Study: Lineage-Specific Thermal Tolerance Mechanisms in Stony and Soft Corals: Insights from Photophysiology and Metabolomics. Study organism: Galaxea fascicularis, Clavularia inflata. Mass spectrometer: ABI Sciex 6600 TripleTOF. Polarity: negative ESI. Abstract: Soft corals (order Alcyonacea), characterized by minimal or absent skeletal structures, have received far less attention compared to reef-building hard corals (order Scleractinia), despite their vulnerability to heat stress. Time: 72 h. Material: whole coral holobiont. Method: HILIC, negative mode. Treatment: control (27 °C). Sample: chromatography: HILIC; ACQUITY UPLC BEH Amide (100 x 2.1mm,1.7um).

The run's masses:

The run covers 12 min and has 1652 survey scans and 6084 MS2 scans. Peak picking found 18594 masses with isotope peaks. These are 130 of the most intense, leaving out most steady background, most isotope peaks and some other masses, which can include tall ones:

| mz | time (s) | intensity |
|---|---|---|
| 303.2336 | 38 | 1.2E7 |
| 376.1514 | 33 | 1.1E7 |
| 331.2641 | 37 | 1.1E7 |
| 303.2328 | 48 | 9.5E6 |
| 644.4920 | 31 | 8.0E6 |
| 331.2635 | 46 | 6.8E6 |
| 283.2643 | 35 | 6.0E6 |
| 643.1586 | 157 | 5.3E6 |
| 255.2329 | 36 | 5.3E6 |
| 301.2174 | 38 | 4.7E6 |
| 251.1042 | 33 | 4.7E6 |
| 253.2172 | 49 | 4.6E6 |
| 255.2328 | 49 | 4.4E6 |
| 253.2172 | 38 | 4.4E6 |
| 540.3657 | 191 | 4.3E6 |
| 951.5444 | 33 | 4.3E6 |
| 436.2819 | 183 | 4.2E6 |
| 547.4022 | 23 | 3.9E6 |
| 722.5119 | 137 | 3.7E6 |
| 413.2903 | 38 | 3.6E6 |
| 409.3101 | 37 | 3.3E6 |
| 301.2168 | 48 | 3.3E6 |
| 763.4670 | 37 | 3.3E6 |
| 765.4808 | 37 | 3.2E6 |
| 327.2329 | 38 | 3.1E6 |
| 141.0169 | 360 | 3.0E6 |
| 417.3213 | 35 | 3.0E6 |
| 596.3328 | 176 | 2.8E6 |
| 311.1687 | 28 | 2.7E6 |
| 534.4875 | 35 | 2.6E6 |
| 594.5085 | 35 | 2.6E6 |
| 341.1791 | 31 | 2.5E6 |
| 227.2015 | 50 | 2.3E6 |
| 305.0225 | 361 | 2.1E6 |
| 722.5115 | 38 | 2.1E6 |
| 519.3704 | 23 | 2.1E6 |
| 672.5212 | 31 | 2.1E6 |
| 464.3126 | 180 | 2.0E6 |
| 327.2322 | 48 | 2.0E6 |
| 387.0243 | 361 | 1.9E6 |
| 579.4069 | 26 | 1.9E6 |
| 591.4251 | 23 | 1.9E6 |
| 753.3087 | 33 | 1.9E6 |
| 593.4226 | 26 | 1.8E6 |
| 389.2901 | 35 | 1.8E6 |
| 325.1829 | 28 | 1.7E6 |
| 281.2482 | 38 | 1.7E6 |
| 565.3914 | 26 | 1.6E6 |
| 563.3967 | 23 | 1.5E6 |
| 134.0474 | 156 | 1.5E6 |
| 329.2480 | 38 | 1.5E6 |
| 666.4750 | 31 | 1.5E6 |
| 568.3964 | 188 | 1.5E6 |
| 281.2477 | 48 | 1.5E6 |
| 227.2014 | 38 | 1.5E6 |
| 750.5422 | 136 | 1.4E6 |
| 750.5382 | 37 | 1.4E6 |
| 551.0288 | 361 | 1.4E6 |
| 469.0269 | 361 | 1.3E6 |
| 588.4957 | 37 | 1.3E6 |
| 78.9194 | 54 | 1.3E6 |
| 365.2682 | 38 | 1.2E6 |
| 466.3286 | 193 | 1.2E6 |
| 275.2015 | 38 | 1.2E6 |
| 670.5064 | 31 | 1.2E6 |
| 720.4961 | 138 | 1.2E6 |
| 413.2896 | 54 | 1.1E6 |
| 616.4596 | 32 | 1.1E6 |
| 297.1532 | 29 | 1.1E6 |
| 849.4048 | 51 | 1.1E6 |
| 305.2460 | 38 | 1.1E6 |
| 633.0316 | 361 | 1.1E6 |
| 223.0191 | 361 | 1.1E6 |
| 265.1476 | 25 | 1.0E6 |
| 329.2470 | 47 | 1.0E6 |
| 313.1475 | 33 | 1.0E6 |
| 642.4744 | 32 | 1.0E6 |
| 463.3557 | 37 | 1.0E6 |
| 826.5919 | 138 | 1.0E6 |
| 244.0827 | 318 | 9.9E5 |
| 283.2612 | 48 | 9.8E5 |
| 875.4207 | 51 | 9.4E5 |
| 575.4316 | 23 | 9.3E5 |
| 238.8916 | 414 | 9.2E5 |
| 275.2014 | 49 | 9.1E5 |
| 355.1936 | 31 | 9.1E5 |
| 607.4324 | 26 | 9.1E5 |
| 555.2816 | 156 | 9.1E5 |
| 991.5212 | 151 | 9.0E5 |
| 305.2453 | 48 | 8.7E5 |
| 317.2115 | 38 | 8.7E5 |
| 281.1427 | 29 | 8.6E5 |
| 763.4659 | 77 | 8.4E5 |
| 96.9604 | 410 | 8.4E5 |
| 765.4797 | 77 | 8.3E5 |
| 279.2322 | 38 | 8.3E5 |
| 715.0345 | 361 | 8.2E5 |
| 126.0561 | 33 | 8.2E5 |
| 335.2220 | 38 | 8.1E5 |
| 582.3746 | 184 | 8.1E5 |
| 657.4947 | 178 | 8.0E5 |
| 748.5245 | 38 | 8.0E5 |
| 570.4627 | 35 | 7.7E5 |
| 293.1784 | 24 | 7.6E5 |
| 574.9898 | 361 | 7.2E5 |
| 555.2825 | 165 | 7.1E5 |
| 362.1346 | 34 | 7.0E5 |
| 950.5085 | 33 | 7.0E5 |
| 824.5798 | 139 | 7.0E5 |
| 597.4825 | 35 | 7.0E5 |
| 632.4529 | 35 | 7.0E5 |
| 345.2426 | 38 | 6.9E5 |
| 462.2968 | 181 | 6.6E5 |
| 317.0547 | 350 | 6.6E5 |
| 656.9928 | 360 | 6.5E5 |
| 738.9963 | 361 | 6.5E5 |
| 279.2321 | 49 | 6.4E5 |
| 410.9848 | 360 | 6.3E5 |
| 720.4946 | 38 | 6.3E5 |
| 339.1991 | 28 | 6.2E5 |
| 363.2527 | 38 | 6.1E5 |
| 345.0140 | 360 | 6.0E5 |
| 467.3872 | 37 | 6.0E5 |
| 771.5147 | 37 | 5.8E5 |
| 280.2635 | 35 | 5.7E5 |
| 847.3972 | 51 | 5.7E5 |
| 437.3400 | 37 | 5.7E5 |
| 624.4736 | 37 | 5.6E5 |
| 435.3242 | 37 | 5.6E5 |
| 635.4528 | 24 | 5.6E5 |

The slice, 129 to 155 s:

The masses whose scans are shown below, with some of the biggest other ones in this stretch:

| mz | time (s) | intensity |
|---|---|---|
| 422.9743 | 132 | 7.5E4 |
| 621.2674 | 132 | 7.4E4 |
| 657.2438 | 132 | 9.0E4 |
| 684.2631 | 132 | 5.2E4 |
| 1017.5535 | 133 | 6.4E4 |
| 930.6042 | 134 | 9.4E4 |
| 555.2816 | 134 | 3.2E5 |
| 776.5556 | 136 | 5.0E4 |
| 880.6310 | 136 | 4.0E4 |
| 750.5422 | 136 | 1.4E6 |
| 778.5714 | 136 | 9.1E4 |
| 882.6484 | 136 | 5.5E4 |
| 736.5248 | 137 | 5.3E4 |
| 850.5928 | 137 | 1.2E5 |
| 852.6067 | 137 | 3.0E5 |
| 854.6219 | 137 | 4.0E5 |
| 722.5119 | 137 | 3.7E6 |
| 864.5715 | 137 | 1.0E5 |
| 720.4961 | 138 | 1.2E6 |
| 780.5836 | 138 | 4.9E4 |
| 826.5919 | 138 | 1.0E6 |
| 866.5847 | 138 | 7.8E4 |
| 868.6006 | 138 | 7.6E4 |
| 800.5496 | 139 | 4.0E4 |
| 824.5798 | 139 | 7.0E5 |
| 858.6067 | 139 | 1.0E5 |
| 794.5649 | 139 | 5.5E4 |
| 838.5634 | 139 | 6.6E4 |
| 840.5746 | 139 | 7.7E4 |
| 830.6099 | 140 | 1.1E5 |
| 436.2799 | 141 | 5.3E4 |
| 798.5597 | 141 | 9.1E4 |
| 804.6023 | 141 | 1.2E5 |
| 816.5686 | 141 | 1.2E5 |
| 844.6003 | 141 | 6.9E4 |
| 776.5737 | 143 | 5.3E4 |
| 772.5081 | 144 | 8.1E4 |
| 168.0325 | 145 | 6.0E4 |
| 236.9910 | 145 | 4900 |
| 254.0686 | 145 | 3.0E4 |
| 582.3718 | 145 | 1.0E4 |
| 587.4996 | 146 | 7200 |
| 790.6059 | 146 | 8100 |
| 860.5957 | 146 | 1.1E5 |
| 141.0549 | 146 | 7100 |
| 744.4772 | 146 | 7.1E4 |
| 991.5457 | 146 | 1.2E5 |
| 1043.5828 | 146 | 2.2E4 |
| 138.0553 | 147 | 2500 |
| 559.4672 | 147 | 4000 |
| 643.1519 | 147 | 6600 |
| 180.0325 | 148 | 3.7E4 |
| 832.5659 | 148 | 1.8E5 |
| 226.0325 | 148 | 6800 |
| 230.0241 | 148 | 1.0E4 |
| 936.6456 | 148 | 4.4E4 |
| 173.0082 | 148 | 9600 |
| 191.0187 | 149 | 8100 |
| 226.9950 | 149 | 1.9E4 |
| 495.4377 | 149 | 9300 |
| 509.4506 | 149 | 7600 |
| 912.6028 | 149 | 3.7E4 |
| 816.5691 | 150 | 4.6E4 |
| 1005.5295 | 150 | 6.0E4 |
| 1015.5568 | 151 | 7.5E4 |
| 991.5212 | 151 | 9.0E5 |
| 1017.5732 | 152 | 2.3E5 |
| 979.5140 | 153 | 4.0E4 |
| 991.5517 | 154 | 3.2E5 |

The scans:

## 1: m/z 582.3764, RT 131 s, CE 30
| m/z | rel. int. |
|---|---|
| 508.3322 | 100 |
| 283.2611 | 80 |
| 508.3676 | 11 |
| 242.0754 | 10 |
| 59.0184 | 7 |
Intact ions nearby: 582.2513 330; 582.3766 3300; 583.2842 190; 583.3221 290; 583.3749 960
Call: Best ion formula, uncertain: C28H57NO9P-. A better scan would help confirm this. Much of the strong signal is not assigned to this ion.

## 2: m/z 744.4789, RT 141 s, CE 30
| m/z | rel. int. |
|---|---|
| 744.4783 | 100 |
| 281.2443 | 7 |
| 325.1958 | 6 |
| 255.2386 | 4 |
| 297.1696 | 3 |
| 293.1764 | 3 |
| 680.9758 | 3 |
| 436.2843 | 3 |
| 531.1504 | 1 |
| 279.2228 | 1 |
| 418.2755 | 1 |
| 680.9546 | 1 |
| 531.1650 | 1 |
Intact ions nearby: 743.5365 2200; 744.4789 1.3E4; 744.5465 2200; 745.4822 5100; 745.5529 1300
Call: Best ion formula, uncertain: C39H71NO10P-.
Possible structures for C39H72NO10P [M-H]- (probability):
- CCCCCCCCCCCCCCC=COCC(COP(=O)(O)OCCN)OC(=O)CC=CCC1C(O)CC(O)C1C=CC(O)CCCCC 0.17
- CCCCCCCCCCCCCCC=COC(COC(=O)CC=CCC1C(O)CC(O)C1C=CC(O)CCCCC)COP(=O)(O)OCCN 0.08
- not listed 0.75
Fragment ions:
- 293.1764: C17H25O4-
- 297.1696: C16H25O5-
- 418.2755: C21H41NO5P-
- 436.2843: C21H43NO6P-
- 744.4783: precursor

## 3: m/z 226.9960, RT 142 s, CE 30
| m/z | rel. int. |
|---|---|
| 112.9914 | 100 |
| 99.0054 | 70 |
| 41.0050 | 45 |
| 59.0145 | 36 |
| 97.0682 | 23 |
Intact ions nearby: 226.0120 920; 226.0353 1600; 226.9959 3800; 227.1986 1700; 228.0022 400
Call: Best ion formula, uncertain: C6H8ClO7-. This ion alone may not settle the call. Much of the strong signal is not assigned to this ion.

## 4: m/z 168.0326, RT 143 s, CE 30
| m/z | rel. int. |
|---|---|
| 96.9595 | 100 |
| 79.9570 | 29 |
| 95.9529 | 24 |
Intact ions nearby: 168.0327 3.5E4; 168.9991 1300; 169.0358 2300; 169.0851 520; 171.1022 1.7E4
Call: C4H10NO4S-; most likely C4H11NO4S as [M-H]-. No structure assigned. Class: Organic sulfuric acids and derivatives.
Possible structures for C4H11NO4S [M-H]- (probability):
- [2-(dimethylamino)ethoxy]sulfonic acid, CN(C)CCOS(=O)(=O)O 0.18
- 2-(ethylamino)ethyl hydrogen sulfate, CCNCCOS(=O)(=O)O 0.07
- (2-amino-2-methylpropyl) hydrogen sulfate, CC(C)(N)COS(=O)(=O)O 0.03
- not listed 0.72
Fragment ions:
- 96.9595: HO4S- loss of C4H9N

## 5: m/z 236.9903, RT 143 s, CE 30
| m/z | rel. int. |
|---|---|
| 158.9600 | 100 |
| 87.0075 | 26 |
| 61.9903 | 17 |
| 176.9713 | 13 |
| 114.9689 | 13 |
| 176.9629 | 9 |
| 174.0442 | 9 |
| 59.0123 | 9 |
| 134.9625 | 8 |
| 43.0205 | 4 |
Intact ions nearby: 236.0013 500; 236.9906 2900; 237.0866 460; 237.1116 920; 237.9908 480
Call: Reads as inorganic or metal-containing ion.

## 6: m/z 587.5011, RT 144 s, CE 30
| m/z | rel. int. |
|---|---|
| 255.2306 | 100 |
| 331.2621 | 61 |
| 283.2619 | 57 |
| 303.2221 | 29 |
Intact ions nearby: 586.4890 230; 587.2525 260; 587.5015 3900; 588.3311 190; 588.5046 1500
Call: Best ion formula, uncertain: C38H67O4-. A better scan would help confirm this.

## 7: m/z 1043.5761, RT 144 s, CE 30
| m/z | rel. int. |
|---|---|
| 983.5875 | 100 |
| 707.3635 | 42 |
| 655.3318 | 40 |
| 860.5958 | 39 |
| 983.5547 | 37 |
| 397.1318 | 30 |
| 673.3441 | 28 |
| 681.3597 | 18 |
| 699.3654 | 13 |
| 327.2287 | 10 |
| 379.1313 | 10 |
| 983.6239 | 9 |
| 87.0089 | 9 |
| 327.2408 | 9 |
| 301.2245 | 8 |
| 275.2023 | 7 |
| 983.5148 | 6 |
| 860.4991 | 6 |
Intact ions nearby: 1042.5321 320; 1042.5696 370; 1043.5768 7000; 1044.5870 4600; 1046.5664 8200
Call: Losses from the precursor: C2H4O2 to 983.5547. Small ions: 87.0089 C3H3O3-.

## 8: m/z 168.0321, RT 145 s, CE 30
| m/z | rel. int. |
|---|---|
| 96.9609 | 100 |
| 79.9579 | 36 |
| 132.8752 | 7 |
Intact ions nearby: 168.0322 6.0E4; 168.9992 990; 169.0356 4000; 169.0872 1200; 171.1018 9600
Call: C4H10NO4S-; most likely C4H11NO4S as [M-H]-. No structure assigned. Class: Organic sulfuric acids and derivatives.
Possible structures for C4H11NO4S [M-H]- (probability):
- [2-(dimethylamino)ethoxy]sulfonic acid, CN(C)CCOS(=O)(=O)O 0.18
- 2-(ethylamino)ethyl hydrogen sulfate, CCNCCOS(=O)(=O)O 0.07
- (2-amino-2-methylpropyl) hydrogen sulfate, CC(C)(N)COS(=O)(=O)O 0.03
- not listed 0.72
Fragment ions:
- 96.9609: HO4S- loss of C4H9N

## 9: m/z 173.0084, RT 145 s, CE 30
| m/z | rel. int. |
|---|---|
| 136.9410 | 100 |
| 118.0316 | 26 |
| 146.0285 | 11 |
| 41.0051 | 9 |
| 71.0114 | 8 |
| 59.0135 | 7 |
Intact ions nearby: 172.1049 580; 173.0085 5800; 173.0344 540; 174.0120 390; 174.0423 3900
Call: C6H5O6-; most likely C6H6O6 as [M-H]-. No structure assigned. Much of the strong signal is not assigned to this ion.

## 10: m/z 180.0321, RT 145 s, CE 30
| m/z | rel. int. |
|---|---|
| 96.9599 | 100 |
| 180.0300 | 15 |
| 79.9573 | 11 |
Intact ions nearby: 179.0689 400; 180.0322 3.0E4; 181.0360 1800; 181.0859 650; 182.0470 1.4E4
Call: Best ion formula, uncertain: C5H10NO4S-. A better scan would help confirm this.
Fragment ions:
- 96.9599: HO4S- loss of C5H9N

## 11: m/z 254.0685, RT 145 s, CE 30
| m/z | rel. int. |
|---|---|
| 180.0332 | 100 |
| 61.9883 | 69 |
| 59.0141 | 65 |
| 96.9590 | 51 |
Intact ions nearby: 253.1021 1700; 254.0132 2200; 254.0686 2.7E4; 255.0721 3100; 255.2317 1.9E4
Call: Ranked ion formulas (unconfirmed): C8H16NO6S- 0.47. Small ions: 59.0141 C2H3O2-.

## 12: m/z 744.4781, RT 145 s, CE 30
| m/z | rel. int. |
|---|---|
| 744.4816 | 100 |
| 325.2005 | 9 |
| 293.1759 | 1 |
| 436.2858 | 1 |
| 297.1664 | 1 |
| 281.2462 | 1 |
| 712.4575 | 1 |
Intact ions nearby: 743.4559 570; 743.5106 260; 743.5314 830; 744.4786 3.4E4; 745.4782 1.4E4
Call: [M-H]- of C39H72NO10P; a weak lead is CCCCCCCCCCCCCCC=COCC(COP(=O)(O)OCCN)OC(=O)CC=CCC1C(O)CC(O)C1C=CC(O)CCCCC or something close to it. Class: Glycerophospholipids.
Possible structures for C39H72NO10P [M-H]- (probability):
- CCCCCCCCCCCCCCC=COCC(COP(=O)(O)OCCN)OC(=O)CC=CCC1C(O)CC(O)C1C=CC(O)CCCCC 0.40
- CCCCCCCCCCCCCCC=COC(COC(=O)CC=CCC1C(O)CC(O)C1C=CC(O)CCCCC)COP(=O)(O)OCCN 0.37
- not listed 0.23
Fragment ions:
- 293.1759: C17H25O4-
- 297.1664: C23H21-
- 325.2005: C18H29O5-
- 436.2858: C21H43NO6P-
- 712.4575: C38H67NO9P- loss of CH4O
- 744.4816: precursor

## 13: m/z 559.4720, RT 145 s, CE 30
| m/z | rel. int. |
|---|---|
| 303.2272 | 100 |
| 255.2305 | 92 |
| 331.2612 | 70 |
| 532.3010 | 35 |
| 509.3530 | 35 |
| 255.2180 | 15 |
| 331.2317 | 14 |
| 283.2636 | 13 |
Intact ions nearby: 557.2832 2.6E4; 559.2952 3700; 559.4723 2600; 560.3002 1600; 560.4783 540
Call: Best ion formula, uncertain: C34H64NaO4-. This ion alone may not settle the call. The spectrum may be mixed.

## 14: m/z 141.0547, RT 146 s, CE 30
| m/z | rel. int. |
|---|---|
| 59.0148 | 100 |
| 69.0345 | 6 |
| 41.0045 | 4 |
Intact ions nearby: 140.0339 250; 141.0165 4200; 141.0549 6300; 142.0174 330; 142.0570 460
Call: C7H9O3-; most likely C7H10O3 as [M-H]-. No structure assigned.
Fragment ions:
- 59.0148: C2H3O2- loss of C5H6O
- 69.0345: C4H5O- loss of C3H4O2

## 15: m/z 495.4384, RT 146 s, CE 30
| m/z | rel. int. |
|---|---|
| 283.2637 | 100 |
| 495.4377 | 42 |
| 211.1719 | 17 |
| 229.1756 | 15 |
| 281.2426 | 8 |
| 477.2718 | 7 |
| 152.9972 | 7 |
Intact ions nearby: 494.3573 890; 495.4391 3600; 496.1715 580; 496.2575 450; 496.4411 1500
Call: C31H59O4-; most likely C31H60O4 as [M-H]-. No structure assigned. Class: Fatty Acyls. A better scan would help confirm this.
Possible structures for C31H60O4 [M-H]- (probability):
- 7-octadecanoyloxytridecanoic acid, CCCCCCCCCCCCCCCCCC(=O)OC(CCCCCC)CCCCCC(=O)O 0.43
- 3-octadecanoyloxytridecanoic acid, CCCCCCCCCCCCCCCCCC(=O)OC(CCCCCCCCCC)CC(=O)O 0.15
- not listed 0.42
Fragment ions:
- 283.2637: C18H35O2-
- 495.4377: precursor

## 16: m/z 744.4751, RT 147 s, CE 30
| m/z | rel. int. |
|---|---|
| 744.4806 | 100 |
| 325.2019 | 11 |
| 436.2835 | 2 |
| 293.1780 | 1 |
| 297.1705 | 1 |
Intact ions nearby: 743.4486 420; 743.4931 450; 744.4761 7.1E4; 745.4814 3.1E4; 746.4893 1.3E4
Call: [M-H]- of C39H72NO10P; a weak lead is CCCCCCCCCCCCCCC=COCC(COP(=O)(O)OCCN)OC(=O)CC=CCC1C(O)CC(O)C1C=CC(O)CCCCC or something close to it. Class: Glycerophospholipids.
Possible structures for C39H72NO10P [M-H]- (probability):
- CCCCCCCCCCCCCCC=COCC(COP(=O)(O)OCCN)OC(=O)CC=CCC1C(O)CC(O)C1C=CC(O)CCCCC 0.40
- CCCCCCCCCCCCCCC=COC(COC(=O)CC=CCC1C(O)CC(O)C1C=CC(O)CCCCC)COP(=O)(O)OCCN 0.37
- not listed 0.23
Fragment ions:
- 297.1705: C16H25O5-
- 325.2019: C18H29O5-
- 436.2835: C21H43NO6P-
- 744.4806: precursor

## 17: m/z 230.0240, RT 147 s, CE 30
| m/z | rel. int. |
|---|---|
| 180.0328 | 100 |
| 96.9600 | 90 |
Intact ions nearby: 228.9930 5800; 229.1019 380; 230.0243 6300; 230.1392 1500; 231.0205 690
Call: Ranked ion formulas (unconfirmed): C5H13NO5PS- 0.22.

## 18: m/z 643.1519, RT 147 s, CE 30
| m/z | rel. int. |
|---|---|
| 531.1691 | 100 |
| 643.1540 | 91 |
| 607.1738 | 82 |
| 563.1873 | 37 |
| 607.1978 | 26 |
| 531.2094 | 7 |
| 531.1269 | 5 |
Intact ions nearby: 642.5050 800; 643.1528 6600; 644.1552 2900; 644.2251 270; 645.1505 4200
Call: Ranked ion formulas (unconfirmed): C27H32ClN2O14- 0.11. Losses from the precursor: HCl to 607.1738, HPO3 to 563.1873.

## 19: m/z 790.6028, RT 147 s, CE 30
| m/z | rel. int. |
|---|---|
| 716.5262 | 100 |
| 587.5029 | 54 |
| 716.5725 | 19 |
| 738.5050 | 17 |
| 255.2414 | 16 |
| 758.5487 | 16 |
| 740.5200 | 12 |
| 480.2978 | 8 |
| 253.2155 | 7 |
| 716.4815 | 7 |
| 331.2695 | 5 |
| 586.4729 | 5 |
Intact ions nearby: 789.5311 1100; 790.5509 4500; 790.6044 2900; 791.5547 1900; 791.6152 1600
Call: Tentatively the lipid HexCer 36:0;O3 (C42H83NO9, [M+HCOO]-). The spectrum may be mixed.
Fragment ions:
- 253.2155: C16H29O2-
- 716.5262: C39H74NO10- loss of C4H10O
- 716.5725: C40H78NO9- loss of C3H6O2
- 758.5487: C42H78O11-•

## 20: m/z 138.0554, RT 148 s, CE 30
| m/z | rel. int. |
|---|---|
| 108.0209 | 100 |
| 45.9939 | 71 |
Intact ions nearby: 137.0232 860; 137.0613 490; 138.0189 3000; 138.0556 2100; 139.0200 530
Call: C7H8NO2-; most likely C7H9NO2 as [M-H]-. No structure assigned. The spectrum may be mixed.
Possible structures for C7H9NO2 [M-H]- (probability):
- 4-(aminomethoxy)phenol, NCOc1ccc(O)cc1 0.06
- 3,4-Dihydroxybenzylamine, NCc1ccc(O)c(O)c1 0.04
- not listed 0.90
Fragment ions:
- 108.0209: C6H4O2-•

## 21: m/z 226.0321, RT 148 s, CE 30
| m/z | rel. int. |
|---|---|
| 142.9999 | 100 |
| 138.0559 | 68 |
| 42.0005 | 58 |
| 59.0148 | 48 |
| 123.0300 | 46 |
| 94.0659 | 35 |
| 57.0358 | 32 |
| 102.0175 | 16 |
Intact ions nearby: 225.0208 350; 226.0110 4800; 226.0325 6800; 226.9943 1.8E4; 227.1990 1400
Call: Small ions: 59.0148 C2H3O2-.

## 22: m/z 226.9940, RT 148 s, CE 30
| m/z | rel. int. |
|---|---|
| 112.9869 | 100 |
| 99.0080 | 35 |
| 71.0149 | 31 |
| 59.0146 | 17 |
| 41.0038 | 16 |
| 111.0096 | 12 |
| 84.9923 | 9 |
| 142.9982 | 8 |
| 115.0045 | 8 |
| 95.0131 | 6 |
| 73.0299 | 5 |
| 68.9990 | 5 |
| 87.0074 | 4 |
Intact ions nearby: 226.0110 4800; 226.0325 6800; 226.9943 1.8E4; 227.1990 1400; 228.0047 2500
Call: Best ion formula, uncertain: C6H8ClO7-.
Possible structures for C6H8O7 [M+Cl]- (probability):
- 5-[(1S)-1,2-dihydroxyethyl]-3,4,5-trihydroxyfuran-2-one, O=C1OC(O)(C(O)CO)C(O)=C1O 0.09
- O=C1OC(C(O)CO)C(O)=C1OO 0.06
- not listed 0.85
Fragment ions:
- 41.0038: C2HO-
- 59.0146: C2H3O2-
- 68.9990: C3HO2-
- 71.0149: C3H3O2-
- 73.0299: C3H5O2-
- 84.9923: C3HO3-
- 95.0131: C5H3O2-
- 99.0080: C4H3O3-
- 111.0096: C5H3O3-
- 112.9869: C4HO4-
- 115.0045: C4H3O4-
- 142.9982: C5H3O5-

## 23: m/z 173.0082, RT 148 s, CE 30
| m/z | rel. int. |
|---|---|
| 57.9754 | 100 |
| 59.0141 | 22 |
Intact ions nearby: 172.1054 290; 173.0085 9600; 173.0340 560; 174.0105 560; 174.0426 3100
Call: The ion is C6H5O6-. A better scan would help confirm this. Much of the strong signal is not assigned to this ion.

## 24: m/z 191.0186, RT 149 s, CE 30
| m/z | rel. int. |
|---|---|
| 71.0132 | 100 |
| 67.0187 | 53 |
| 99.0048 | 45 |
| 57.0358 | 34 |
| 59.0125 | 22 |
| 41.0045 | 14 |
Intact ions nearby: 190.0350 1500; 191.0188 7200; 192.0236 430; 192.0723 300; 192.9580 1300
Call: C6H7O7-; most likely C6H8O7 as [M-H]-. No structure assigned. A better scan would help confirm this.
Possible structures for C6H8O7 [M-H]- (probability):
- Glucaro-1,4-lactone, O=C1OC(C(O)C(=O)O)C(O)C1O 0.22
- Isocitric acid, O=C(O)CC(C(=O)O)C(O)C(=O)O 0.10
- galactaro-1,5-lactone, O=C1OC(C(=O)O)C(O)C(O)C1O 0.09
- 2,3,4,5-tetrahydroxy-6-oxohex-2-enoic acid, O=CC(O)C(O)C(O)=C(O)C(=O)O 0.03
- not listed 0.56
Fragment ions:
- 67.0187: C4H3O-
- 71.0132: C3H3O2-

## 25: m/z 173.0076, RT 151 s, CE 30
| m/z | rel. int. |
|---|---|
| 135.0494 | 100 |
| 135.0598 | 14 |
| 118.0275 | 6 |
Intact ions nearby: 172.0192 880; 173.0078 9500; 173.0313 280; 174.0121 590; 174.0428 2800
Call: The ion is C6H5O6-. A better scan would help confirm this. Much of the strong signal is not assigned to this ion.

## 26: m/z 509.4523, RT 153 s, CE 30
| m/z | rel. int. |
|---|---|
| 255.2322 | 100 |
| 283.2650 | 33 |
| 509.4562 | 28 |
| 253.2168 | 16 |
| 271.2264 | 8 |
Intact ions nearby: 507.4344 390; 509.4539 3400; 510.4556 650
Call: Best ion formula, uncertain: C32H61O4-. A better scan would help confirm this.
Fragment ions:
- 253.2168: C16H29O2-
- 255.2322: C16H31O2-
- 271.2264: C16H31O3-
- 283.2650: C18H35O2-
- 509.4562: precursor

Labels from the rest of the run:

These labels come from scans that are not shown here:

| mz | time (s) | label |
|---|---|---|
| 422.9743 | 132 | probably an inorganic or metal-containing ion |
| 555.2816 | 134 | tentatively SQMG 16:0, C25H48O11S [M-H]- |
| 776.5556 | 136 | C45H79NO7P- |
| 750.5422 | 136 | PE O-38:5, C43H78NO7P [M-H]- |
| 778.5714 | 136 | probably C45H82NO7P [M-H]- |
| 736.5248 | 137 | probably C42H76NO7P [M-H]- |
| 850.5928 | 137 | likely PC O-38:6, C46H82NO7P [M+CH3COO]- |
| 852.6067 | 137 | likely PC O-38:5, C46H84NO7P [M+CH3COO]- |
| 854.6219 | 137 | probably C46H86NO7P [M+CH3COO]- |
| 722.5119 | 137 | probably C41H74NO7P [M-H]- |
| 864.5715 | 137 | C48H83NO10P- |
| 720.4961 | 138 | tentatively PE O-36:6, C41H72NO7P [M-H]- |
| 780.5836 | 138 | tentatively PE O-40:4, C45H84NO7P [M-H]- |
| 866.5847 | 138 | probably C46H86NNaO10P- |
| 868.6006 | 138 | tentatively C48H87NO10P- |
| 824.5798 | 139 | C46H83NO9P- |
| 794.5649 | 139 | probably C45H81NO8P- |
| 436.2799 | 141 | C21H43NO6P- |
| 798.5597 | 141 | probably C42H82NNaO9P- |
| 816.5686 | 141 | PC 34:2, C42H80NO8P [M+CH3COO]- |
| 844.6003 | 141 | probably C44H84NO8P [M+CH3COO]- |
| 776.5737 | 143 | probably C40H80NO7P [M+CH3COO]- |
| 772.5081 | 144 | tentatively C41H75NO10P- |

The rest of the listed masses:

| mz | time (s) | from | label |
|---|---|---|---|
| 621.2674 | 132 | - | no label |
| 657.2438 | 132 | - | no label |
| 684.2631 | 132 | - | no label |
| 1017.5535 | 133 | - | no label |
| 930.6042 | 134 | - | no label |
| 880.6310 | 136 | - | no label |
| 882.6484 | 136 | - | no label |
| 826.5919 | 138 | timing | probably [M+HCOO]- of the molecule that gives 780.5836 (tentatively PE O-40:4) |
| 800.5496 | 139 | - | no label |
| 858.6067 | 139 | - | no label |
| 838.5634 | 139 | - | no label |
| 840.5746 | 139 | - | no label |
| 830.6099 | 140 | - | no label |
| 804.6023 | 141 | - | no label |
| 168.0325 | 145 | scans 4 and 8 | probably C4H11NO4S [M-H]- |
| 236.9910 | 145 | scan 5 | probably an inorganic or metal-containing ion |
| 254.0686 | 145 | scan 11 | no label |
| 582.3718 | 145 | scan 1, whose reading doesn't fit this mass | no label |
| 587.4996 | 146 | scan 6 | tentatively C38H67O4- |
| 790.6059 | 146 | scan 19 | tentatively HexCer 36:0;O3, C42H83NO9 [M+HCOO]- (the spectrum may be mixed) |
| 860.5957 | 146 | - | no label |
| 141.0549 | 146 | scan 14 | probably C7H10O3 [M-H]- |
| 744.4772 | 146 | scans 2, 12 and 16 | tentatively CCCCCCCCCCCCCCC=COCC(COP(=O)(O)OCCN)OC(=O)CC=CCC1C(O)CC(O)C1C=CC(O)CCCCC or an isomer, C39H72NO10P [M-H]- |
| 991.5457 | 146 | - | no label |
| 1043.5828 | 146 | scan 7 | no label |
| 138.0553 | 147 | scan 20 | probably C7H9NO2 [M-H]- (the spectrum may be mixed) |
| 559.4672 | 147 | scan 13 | tentatively C34H64NaO4- (the spectrum may be mixed) |
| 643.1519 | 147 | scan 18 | no label |
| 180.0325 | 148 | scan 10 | tentatively C5H10NO4S- |
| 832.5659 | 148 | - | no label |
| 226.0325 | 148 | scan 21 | no label |
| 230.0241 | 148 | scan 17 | no label |
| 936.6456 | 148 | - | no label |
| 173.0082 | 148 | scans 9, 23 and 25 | probably C6H6O6 [M-H]- (the spectrum may be mixed) |
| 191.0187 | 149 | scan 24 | probably C6H8O7 [M-H]- |
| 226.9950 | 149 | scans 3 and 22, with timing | probably [M+Cl]- of the molecule that gives 191.0187 (C6H8O7) |
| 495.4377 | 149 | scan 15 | probably C31H60O4 [M-H]- |
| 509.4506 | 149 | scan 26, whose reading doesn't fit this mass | no label |
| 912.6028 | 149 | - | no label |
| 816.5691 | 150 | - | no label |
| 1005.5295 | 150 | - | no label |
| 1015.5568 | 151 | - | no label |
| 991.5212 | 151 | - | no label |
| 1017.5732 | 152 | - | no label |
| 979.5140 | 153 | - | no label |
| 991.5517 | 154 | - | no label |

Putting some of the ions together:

- At 138 s, 2 masses probably come from one molecule, tentatively PE O-40:4 (C45H84NO7P): 780.5836 [M-H]- and 826.5919 [M+HCOO]-.
- At 149 s, 2 masses probably come from one molecule, C6H8O7: 191.0187 [M-H]- and 226.9950 [M+Cl]-.